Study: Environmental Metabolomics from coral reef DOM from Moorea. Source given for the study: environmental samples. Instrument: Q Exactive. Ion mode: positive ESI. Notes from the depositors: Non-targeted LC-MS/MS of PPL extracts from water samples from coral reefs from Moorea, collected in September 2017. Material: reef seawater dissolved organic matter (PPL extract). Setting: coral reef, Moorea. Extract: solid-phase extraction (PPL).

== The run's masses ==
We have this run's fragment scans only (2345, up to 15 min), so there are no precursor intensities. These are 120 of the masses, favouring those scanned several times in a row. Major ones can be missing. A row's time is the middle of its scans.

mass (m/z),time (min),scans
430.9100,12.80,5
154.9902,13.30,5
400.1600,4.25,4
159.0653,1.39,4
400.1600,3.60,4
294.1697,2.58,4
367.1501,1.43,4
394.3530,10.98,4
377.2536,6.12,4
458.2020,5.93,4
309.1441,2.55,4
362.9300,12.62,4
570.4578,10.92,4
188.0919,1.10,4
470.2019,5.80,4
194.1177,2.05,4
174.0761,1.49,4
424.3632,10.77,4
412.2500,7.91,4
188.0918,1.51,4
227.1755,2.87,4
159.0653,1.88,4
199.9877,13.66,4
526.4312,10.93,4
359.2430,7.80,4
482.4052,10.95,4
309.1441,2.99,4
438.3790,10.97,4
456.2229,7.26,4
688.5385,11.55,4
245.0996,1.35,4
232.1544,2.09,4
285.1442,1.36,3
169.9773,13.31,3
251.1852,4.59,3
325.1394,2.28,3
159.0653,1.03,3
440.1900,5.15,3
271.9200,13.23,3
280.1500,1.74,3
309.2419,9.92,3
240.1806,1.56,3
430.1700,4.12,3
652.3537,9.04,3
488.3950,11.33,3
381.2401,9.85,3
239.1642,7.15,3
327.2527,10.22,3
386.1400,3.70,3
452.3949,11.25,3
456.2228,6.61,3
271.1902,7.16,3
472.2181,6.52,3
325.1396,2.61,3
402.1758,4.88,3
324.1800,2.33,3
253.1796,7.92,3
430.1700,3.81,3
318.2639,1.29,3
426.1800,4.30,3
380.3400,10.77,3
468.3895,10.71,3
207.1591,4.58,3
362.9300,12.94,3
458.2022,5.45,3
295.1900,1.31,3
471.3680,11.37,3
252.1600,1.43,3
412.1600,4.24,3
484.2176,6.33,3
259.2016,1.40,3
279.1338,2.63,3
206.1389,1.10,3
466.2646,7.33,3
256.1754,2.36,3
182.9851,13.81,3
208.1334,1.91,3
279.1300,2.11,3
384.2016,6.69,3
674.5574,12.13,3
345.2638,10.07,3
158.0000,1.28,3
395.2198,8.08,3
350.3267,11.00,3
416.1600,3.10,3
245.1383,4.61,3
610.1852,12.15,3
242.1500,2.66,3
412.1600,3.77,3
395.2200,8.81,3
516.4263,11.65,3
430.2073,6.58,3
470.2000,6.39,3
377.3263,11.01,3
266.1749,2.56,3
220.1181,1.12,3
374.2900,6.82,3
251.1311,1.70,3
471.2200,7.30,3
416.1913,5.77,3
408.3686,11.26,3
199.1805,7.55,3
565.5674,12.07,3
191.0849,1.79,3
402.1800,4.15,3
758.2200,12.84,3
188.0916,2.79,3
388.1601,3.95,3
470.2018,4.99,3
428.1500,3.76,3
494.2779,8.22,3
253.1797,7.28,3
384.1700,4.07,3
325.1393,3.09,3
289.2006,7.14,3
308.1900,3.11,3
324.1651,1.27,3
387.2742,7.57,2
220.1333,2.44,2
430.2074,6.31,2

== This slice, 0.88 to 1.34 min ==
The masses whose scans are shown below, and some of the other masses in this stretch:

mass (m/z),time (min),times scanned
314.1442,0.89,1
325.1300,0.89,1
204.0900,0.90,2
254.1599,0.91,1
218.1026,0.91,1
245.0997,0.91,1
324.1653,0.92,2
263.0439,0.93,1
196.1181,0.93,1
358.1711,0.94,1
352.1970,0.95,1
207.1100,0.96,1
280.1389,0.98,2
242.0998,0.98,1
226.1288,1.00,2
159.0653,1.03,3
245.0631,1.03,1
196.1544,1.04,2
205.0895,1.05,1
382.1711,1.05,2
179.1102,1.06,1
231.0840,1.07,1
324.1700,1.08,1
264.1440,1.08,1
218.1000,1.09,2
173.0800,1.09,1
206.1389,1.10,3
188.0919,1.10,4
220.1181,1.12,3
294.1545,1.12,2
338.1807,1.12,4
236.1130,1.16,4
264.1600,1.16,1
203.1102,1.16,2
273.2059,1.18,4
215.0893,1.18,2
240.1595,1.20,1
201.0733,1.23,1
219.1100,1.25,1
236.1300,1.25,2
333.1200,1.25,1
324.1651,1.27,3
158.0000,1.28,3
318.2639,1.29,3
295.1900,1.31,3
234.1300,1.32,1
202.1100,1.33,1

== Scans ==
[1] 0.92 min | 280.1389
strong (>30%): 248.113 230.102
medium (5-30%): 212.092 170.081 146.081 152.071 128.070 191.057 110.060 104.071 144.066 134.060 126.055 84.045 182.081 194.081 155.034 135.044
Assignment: C11H22NO7+; most likely C11H21NO7 as [M+H]+. No structure assigned.
Peak formulas, by exact mass: 248.113 C10H18NO6+ (CH4O lost) | 230.102 C10H16NO5+ | 212.092 C10H14NO4+ | 194.081 C10H12NO3+ | 182.081 C9H12NO3+ | 170.081 C8H12NO3+ | 152.071 C8H10NO2+ | 146.081 C6H12NO3+ | 144.066 C6H10NO3+ | 135.044 C8H7O2+ | 134.060 C8H8NO+ | 128.070 C6H10NO2+ | 126.055 C6H8NO2+ | 110.060 C6H8NO+ | 104.071 C4H10NO2+ | 84.045 C4H6NO+

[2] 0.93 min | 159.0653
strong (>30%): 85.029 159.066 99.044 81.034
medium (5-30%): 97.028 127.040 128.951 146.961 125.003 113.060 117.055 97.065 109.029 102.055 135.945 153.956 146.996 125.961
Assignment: The ion is C7H11O4+. Possibly formed in the source.
Peak formulas, by exact mass: 159.066 C7H11O4+ (precursor) | 127.040 C6H7O3+ (CH4O lost) | 117.055 C5H9O3+ (C2H2O lost) | 113.060 C6H9O2+ (CH2O2 lost) | 109.029 C6H5O2+ | 99.044 C5H7O2+ (C2H4O2 lost) | 97.065 C6H9O+ (CH2O3 lost) | 97.028 C5H5O2+ (C2H6O2 lost) | 85.029 C4H5O2+ (C3H6O2 lost) | 81.034 C5H5O+ (C2H6O3 lost)

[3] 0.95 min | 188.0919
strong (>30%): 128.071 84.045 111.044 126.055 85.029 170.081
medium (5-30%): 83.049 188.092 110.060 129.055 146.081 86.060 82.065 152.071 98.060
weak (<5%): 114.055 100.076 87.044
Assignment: The ion is C8H14NO4+. Possibly formed in the source.
Peak formulas, by exact mass: 188.092 C8H14NO4+ (precursor) | 170.081 C8H12NO3+ (H2O lost) | 152.071 C8H10NO2+ (2 H2O lost) | 146.081 C6H12NO3+ (C2H2O lost) | 129.055 C6H9O3+ (C2H5NO lost) | 128.071 C6H10NO2+ (C2H4O2 lost) | 126.055 C6H8NO2+ (C2H6O2 lost) | 114.055 C5H8NO2+ (C3H6O2 lost) | 111.044 C6H7O2+ (C2H7NO2 lost) | 110.060 C6H8NO+ (C2H6O3 lost) | 100.076 C5H10NO+ (C3H4O3 lost) | 98.060 C5H8NO+ (C3H6O3 lost) | 86.060 C4H8NO+ | 85.029 C4H5O2+ | 84.045 C4H6NO+ | 83.049 C5H7O+ | 82.065 C5H8N+

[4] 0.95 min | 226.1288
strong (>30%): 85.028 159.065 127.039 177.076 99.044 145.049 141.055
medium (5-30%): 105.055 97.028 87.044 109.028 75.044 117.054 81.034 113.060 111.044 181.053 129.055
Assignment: C8H20NO6+; most likely C8H16O6 as [M+NH4]+. No structure assigned.
Peak formulas, by exact mass: 177.076 C7H13O5+ | 159.065 C7H11O4+ | 145.049 C6H9O4+ | 141.055 C7H9O3+ | 129.055 C6H9O3+ | 127.039 C6H7O3+ | 117.054 C5H9O3+ | 113.060 C6H9O2+ | 111.044 C6H7O2+ | 109.028 C6H5O2+ | 105.055 C4H9O3+ | 99.044 C5H7O2+ | 97.028 C5H5O2+ | 87.044 C4H7O2+ | 85.028 C4H5O2+ | 81.034 C5H5O+ | 75.044 C3H7O2+

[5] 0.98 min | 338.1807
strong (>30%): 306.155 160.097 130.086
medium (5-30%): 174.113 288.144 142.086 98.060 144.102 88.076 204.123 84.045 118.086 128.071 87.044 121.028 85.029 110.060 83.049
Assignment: The ion is C14H28NO8+.
Peak formulas, by exact mass: 306.155 C13H24NO7+ (CH4O lost) | 288.144 C13H22NO6+ | 204.123 C9H18NO4+ | 174.113 C8H16NO3+ | 160.097 C7H14NO3+ | 144.102 C7H14NO2+ | 142.086 C7H12NO2+ | 130.086 C6H12NO2+ | 128.071 C6H10NO2+ | 121.028 C7H5O2+ | 118.086 C5H12NO2+ | 110.060 C6H8NO+ | 98.060 C5H8NO+ | 88.076 C4H10NO+ | 87.044 C4H7O2+ | 85.029 C4H5O2+ | 84.045 C4H6NO+ | 83.049 C5H7O+

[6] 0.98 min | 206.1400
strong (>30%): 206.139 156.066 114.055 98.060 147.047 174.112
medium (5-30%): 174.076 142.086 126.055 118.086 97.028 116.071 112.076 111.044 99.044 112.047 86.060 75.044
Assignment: Low-mass fragments fit 174.112 C8H16NO3+, 118.086 C5H12NO2+, 116.071 C5H10NO2+, 86.060 C4H8NO+, 75.044 C3H7O2+.

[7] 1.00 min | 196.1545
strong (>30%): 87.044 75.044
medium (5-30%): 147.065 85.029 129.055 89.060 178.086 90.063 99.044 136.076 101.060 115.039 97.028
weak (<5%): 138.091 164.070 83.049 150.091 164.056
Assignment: Ion formula probably C8H22NO4+.
Peak formulas, by exact mass: 101.060 C5H9O2+ | 99.044 C5H7O2+ | 89.060 C4H9O2+ | 87.044 C4H7O2+ | 85.029 C4H5O2+ | 83.049 C5H7O+ | 75.044 C3H7O2+

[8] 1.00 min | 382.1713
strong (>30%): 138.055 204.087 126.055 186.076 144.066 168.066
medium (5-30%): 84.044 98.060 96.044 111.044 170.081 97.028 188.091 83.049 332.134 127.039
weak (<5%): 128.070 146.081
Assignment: C15H28NO10+; most likely C15H27NO10 as [M+H]+. No structure assigned.
Peak formulas, by exact mass: 332.134 C14H22NO8+ | 204.087 C8H14NO5+ | 188.091 C8H14NO4+ | 186.076 C8H12NO4+ | 170.081 C8H12NO3+ | 168.066 C8H10NO3+ | 146.081 C6H12NO3+ | 144.066 C6H10NO3+ | 138.055 C7H8NO2+ | 128.070 C6H10NO2+ | 127.039 C6H7O3+ | 126.055 C6H8NO2+ | 111.044 C6H7O2+ | 98.060 C5H8NO+ | 97.028 C5H5O2+ | 96.044 C5H6NO+ | 84.044 C4H6NO+ | 83.049 C5H7O+

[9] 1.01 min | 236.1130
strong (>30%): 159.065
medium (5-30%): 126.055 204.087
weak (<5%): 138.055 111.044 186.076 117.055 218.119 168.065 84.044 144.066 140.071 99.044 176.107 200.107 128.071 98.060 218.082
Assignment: [M+NH4]+ of C9H14O6, probably triacetin, CC(=O)OCC(COC(C)=O)OC(C)=O.
Candidates for C9H14O6 [M+NH4]+, with the chance of each: 0.78 triacetin, CC(=O)OCC(COC(C)=O)OC(C)=O | 0.04 1,1-diacetyloxypropan-2-yl acetate, CC(=O)OC(C)C(OC(C)=O)OC(C)=O | 0.18 not listed
Peak formulas, by exact mass: 204.087 C8H14NO5+ (CH4O lost) | 159.065 C7H11O4+ (C2H7NO2 lost) | 111.044 C6H7O2+

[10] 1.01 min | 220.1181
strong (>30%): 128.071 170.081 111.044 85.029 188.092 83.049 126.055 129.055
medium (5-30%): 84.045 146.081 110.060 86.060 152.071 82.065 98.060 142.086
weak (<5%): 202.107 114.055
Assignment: C9H18NO5+; most likely C9H17NO5 as [M+H]+. No structure assigned.
Peak formulas, by exact mass: 202.107 C9H16NO4+ (H2O lost) | 188.092 C8H14NO4+ (CH4O lost) | 170.081 C8H12NO3+ | 152.071 C8H10NO2+ | 146.081 C6H12NO3+ (C3H6O2 lost) | 142.086 C7H12NO2+ (C2H6O3 lost) | 129.055 C6H9O3+ (C3H9NO2 lost) | 128.071 C6H10NO2+ (C3H8O3 lost) | 126.055 C6H8NO2+ | 114.055 C5H8NO2+ | 111.044 C6H7O2+ | 110.060 C6H8NO+ | 98.060 C5H8NO+ | 86.060 C4H8NO+ | 85.029 C4H5O2+ | 84.045 C4H6NO+ | 83.049 C5H7O+ | 82.065 C5H8N+

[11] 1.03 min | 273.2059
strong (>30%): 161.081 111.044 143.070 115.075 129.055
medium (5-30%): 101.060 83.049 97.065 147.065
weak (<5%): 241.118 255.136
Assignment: C15H29O4+; most likely C15H28O4 as [M+H]+. No structure assigned.
Peak formulas, by exact mass: 161.081 C7H13O4+ | 147.065 C6H11O4+ | 143.070 C7H11O3+ | 129.055 C6H9O3+ | 115.075 C6H11O2+ | 111.044 C6H7O2+ | 101.060 C5H9O2+ | 97.065 C6H9O+ | 83.049 C5H7O+

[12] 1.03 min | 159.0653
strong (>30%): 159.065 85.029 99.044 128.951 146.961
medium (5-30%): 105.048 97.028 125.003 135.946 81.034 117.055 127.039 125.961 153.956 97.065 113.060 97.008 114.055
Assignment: The ion is C7H11O4+. Possibly formed in the source.
Peak formulas, by exact mass: 159.065 C7H11O4+ (precursor) | 127.039 C6H7O3+ (CH4O lost) | 117.055 C5H9O3+ (C2H2O lost) | 113.060 C6H9O2+ (CH2O2 lost) | 99.044 C5H7O2+ (C2H4O2 lost) | 97.065 C6H9O+ (CH2O3 lost) | 97.028 C5H5O2+ (C2H6O2 lost) | 85.029 C4H5O2+ (C3H6O2 lost) | 81.034 C5H5O+ (C2H6O3 lost)

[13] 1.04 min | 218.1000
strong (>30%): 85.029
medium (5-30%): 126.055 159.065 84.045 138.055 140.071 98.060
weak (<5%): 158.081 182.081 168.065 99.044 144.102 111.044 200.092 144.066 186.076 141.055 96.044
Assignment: C9H16NO5+; most likely C9H15NO5 as [M+H]+. No structure assigned.
Peak formulas, by exact mass: 182.081 C9H12NO3+ (2 H2O lost) | 168.065 C8H10NO3+ | 159.065 C7H11O4+ (C2H5NO lost) | 158.081 C7H12NO3+ (C2H4O2 lost) | 140.071 C7H10NO2+ (C2H6O3 lost) | 138.055 C7H8NO2+ | 126.055 C6H8NO2+ (C3H8O3 lost) | 99.044 C5H7O2+ | 98.060 C5H8NO+ | 85.029 C4H5O2+ | 84.045 C4H6NO+

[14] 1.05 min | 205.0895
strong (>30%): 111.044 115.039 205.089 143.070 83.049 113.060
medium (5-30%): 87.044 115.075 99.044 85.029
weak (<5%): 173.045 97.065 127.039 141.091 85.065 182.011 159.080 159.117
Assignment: Ion formula probably C9H17O3S+.
Peak formulas, by exact mass: 205.089 C9H17O3S+ (precursor) | 143.070 C7H11O3+ (C2H6S lost) | 115.075 C6H11O2+ (C3H6OS lost) | 115.039 C5H7O3+ (C4H10S lost) | 113.060 C6H9O2+ (C3H8OS lost) | 111.044 C6H7O2+ | 99.044 C5H7O2+ | 87.044 C4H7O2+ | 85.029 C4H5O2+ | 83.049 C5H7O+

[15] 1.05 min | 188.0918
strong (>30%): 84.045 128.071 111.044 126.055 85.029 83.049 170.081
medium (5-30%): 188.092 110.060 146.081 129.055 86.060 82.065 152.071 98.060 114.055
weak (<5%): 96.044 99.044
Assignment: The ion is C8H14NO4+. Possibly formed in the source.
Peak formulas, by exact mass: 188.092 C8H14NO4+ (precursor) | 170.081 C8H12NO3+ (H2O lost) | 152.071 C8H10NO2+ (2 H2O lost) | 146.081 C6H12NO3+ (C2H2O lost) | 129.055 C6H9O3+ (C2H5NO lost) | 128.071 C6H10NO2+ (C2H4O2 lost) | 126.055 C6H8NO2+ (C2H6O2 lost) | 114.055 C5H8NO2+ (C3H6O2 lost) | 111.044 C6H7O2+ (C2H7NO2 lost) | 110.060 C6H8NO+ (C2H6O3 lost) | 98.060 C5H8NO+ (C3H6O3 lost) | 86.060 C4H8NO+ | 85.029 C4H5O2+ | 84.045 C4H6NO+ | 83.049 C5H7O+ | 82.065 C5H8N+

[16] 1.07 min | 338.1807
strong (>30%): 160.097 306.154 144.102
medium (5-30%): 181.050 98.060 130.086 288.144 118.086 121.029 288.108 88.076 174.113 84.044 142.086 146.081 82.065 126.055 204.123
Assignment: The ion is C14H28NO8+.
Peak formulas, by exact mass: 306.154 C13H24NO7+ (CH4O lost) | 288.144 C13H22NO6+ | 204.123 C9H18NO4+ | 181.050 C9H9O4+ | 174.113 C8H16NO3+ | 160.097 C7H14NO3+ | 146.081 C6H12NO3+ | 144.102 C7H14NO2+ | 142.086 C7H12NO2+ | 130.086 C6H12NO2+ | 126.055 C6H8NO2+ | 121.029 C7H5O2+ | 118.086 C5H12NO2+ | 98.060 C5H8NO+ | 88.076 C4H10NO+ | 84.044 C4H6NO+ | 82.065 C5H8N+

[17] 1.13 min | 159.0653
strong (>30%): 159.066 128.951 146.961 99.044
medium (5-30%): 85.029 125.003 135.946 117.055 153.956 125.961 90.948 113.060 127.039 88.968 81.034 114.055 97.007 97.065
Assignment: The ion is C7H11O4+. Possibly formed in the source.

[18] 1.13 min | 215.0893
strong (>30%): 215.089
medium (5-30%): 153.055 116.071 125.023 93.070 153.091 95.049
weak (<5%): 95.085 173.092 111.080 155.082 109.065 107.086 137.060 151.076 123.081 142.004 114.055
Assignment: Ion formula probably C8H16NaO5+.

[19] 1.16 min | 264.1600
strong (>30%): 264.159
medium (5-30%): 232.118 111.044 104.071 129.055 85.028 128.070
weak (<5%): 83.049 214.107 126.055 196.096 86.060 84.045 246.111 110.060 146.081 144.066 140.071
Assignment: The ion is C15H22NO3+.
Peak formulas, by exact mass: 264.159 C15H22NO3+ (precursor) | 196.096 C10H14NO3+ (C5H8 lost) | 146.081 C6H12NO3+ | 144.066 C6H10NO3+ | 140.071 C7H10NO2+ | 129.055 C6H9O3+ | 128.070 C6H10NO2+ | 126.055 C6H8NO2+ | 111.044 C6H7O2+ | 110.060 C6H8NO+ | 104.071 C4H10NO2+ | 86.060 C4H8NO+ | 85.028 C4H5O2+ | 84.045 C4H6NO+ | 83.049 C5H7O+

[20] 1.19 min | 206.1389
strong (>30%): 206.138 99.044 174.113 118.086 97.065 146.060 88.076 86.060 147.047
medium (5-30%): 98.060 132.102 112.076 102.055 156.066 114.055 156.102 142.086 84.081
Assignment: C9H20NO4+; most likely C9H19NO4 as [M+H]+. No structure assigned.
Peak formulas, by exact mass: 206.138 C9H20NO4+ (precursor) | 174.113 C8H16NO3+ (CH4O lost) | 156.102 C8H14NO2+ | 142.086 C7H12NO2+ | 132.102 C6H14NO2+ (C3H6O2 lost) | 118.086 C5H12NO2+ (C4H8O2 lost) | 112.076 C6H10NO+ | 102.055 C4H8NO2+ | 99.044 C5H7O2+ | 98.060 C5H8NO+ | 97.065 C6H9O+ | 88.076 C4H10NO+ | 86.060 C4H8NO+ | 84.081 C5H10N+

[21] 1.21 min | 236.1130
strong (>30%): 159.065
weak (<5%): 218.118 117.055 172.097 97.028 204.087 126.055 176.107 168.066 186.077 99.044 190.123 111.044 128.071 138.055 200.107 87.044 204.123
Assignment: [M+NH4]+ of C9H14O6, probably triacetin, CC(=O)OCC(COC(C)=O)OC(C)=O.
Candidates for C9H14O6 [M+NH4]+, with the chance of each: 0.80 triacetin, CC(=O)OCC(COC(C)=O)OC(C)=O | 0.04 1,1-diacetyloxypropan-2-yl acetate, CC(=O)OC(C)C(OC(C)=O)OC(C)=O | 0.16 not listed
Peak formulas, by exact mass: 159.065 C7H11O4+ (C2H7NO2 lost)

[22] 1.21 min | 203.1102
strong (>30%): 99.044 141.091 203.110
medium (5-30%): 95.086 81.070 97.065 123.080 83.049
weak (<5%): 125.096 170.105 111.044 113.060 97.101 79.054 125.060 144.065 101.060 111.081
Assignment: Ion formula probably C10H19O2S+.
Peak formulas, by exact mass: 203.110 C10H19O2S+ (precursor) | 141.091 C8H13O2+ (C2H6S lost) | 125.096 C8H13O+ (C2H6OS lost) | 123.080 C8H11O+ | 113.060 C6H9O2+ (C4H10S lost) | 111.044 C6H7O2+ | 99.044 C5H7O2+ | 97.101 C7H13+ | 97.065 C6H9O+ | 95.086 C7H11+ | 83.049 C5H7O+ | 81.070 C6H9+ | 79.054 C6H7+

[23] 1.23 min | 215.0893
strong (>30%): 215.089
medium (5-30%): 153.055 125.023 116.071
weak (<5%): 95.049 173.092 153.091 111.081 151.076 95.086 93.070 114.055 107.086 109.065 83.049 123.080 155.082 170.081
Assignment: Ion formula probably C8H16NaO5+.

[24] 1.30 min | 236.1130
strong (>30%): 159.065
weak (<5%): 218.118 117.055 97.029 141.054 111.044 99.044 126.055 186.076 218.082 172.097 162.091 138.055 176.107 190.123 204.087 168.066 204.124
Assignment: [M+NH4]+ of C9H14O6, probably triacetin, CC(=O)OCC(COC(C)=O)OC(C)=O.
Candidates for C9H14O6 [M+NH4]+, with the chance of each: 0.81 triacetin, CC(=O)OCC(COC(C)=O)OC(C)=O | 0.04 1,1-diacetyloxypropan-2-yl acetate, CC(=O)OC(C)C(OC(C)=O)OC(C)=O | 0.15 not listed
Peak formulas, by exact mass: 159.065 C7H11O4+ (C2H7NO2 lost) | 117.055 C5H9O3+

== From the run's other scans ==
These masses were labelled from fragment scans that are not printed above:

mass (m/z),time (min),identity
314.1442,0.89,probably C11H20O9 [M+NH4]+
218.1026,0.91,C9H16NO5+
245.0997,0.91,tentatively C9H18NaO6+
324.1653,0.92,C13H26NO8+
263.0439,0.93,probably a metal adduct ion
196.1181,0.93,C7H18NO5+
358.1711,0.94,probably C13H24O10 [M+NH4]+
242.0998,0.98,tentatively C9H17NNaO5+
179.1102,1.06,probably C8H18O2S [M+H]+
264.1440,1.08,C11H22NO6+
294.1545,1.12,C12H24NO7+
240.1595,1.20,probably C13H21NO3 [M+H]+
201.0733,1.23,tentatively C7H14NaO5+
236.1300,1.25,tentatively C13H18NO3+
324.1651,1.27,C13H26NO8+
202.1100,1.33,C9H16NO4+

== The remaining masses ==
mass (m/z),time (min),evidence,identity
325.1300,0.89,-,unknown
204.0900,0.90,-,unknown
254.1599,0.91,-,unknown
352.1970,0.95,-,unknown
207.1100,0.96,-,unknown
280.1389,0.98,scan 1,probably C11H21NO7 [M+H]+
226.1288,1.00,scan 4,probably C8H16O6 [M+NH4]+
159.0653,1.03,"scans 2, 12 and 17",C7H11O4+
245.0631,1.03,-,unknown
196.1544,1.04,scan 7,tentatively C8H22NO4+
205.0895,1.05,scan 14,tentatively C9H17O3S+
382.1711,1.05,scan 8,probably C15H27NO10 [M+H]+
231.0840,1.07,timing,probably [M+Na]+ of the molecule that gives 226.1288 (C8H16O6)
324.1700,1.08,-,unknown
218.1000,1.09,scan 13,probably C9H15NO5 [M+H]+
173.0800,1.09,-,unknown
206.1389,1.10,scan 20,probably C9H19NO4 [M+H]+
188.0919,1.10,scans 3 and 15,C8H14NO4+
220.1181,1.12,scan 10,probably C9H17NO5 [M+H]+
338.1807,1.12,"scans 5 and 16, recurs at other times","C14H28NO8+ (perhaps background, or a peak's tail)"
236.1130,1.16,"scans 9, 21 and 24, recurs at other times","likely triacetin, C9H14O6 [M+NH4]+ (perhaps background, or a peak's tail)"
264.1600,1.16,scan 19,C15H22NO3+
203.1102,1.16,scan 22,tentatively C10H19O2S+
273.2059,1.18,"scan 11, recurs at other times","probably C15H28O4 [M+H]+ (perhaps background, or a peak's tail)"
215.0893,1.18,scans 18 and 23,tentatively C8H16NaO5+
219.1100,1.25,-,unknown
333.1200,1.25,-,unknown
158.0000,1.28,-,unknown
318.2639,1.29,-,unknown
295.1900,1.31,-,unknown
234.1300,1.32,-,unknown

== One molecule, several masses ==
- At 1.00 min, 2 masses probably come from one molecule, C8H16O6: 226.1288 [M+NH4]+ and 231.0840 [M+Na]+.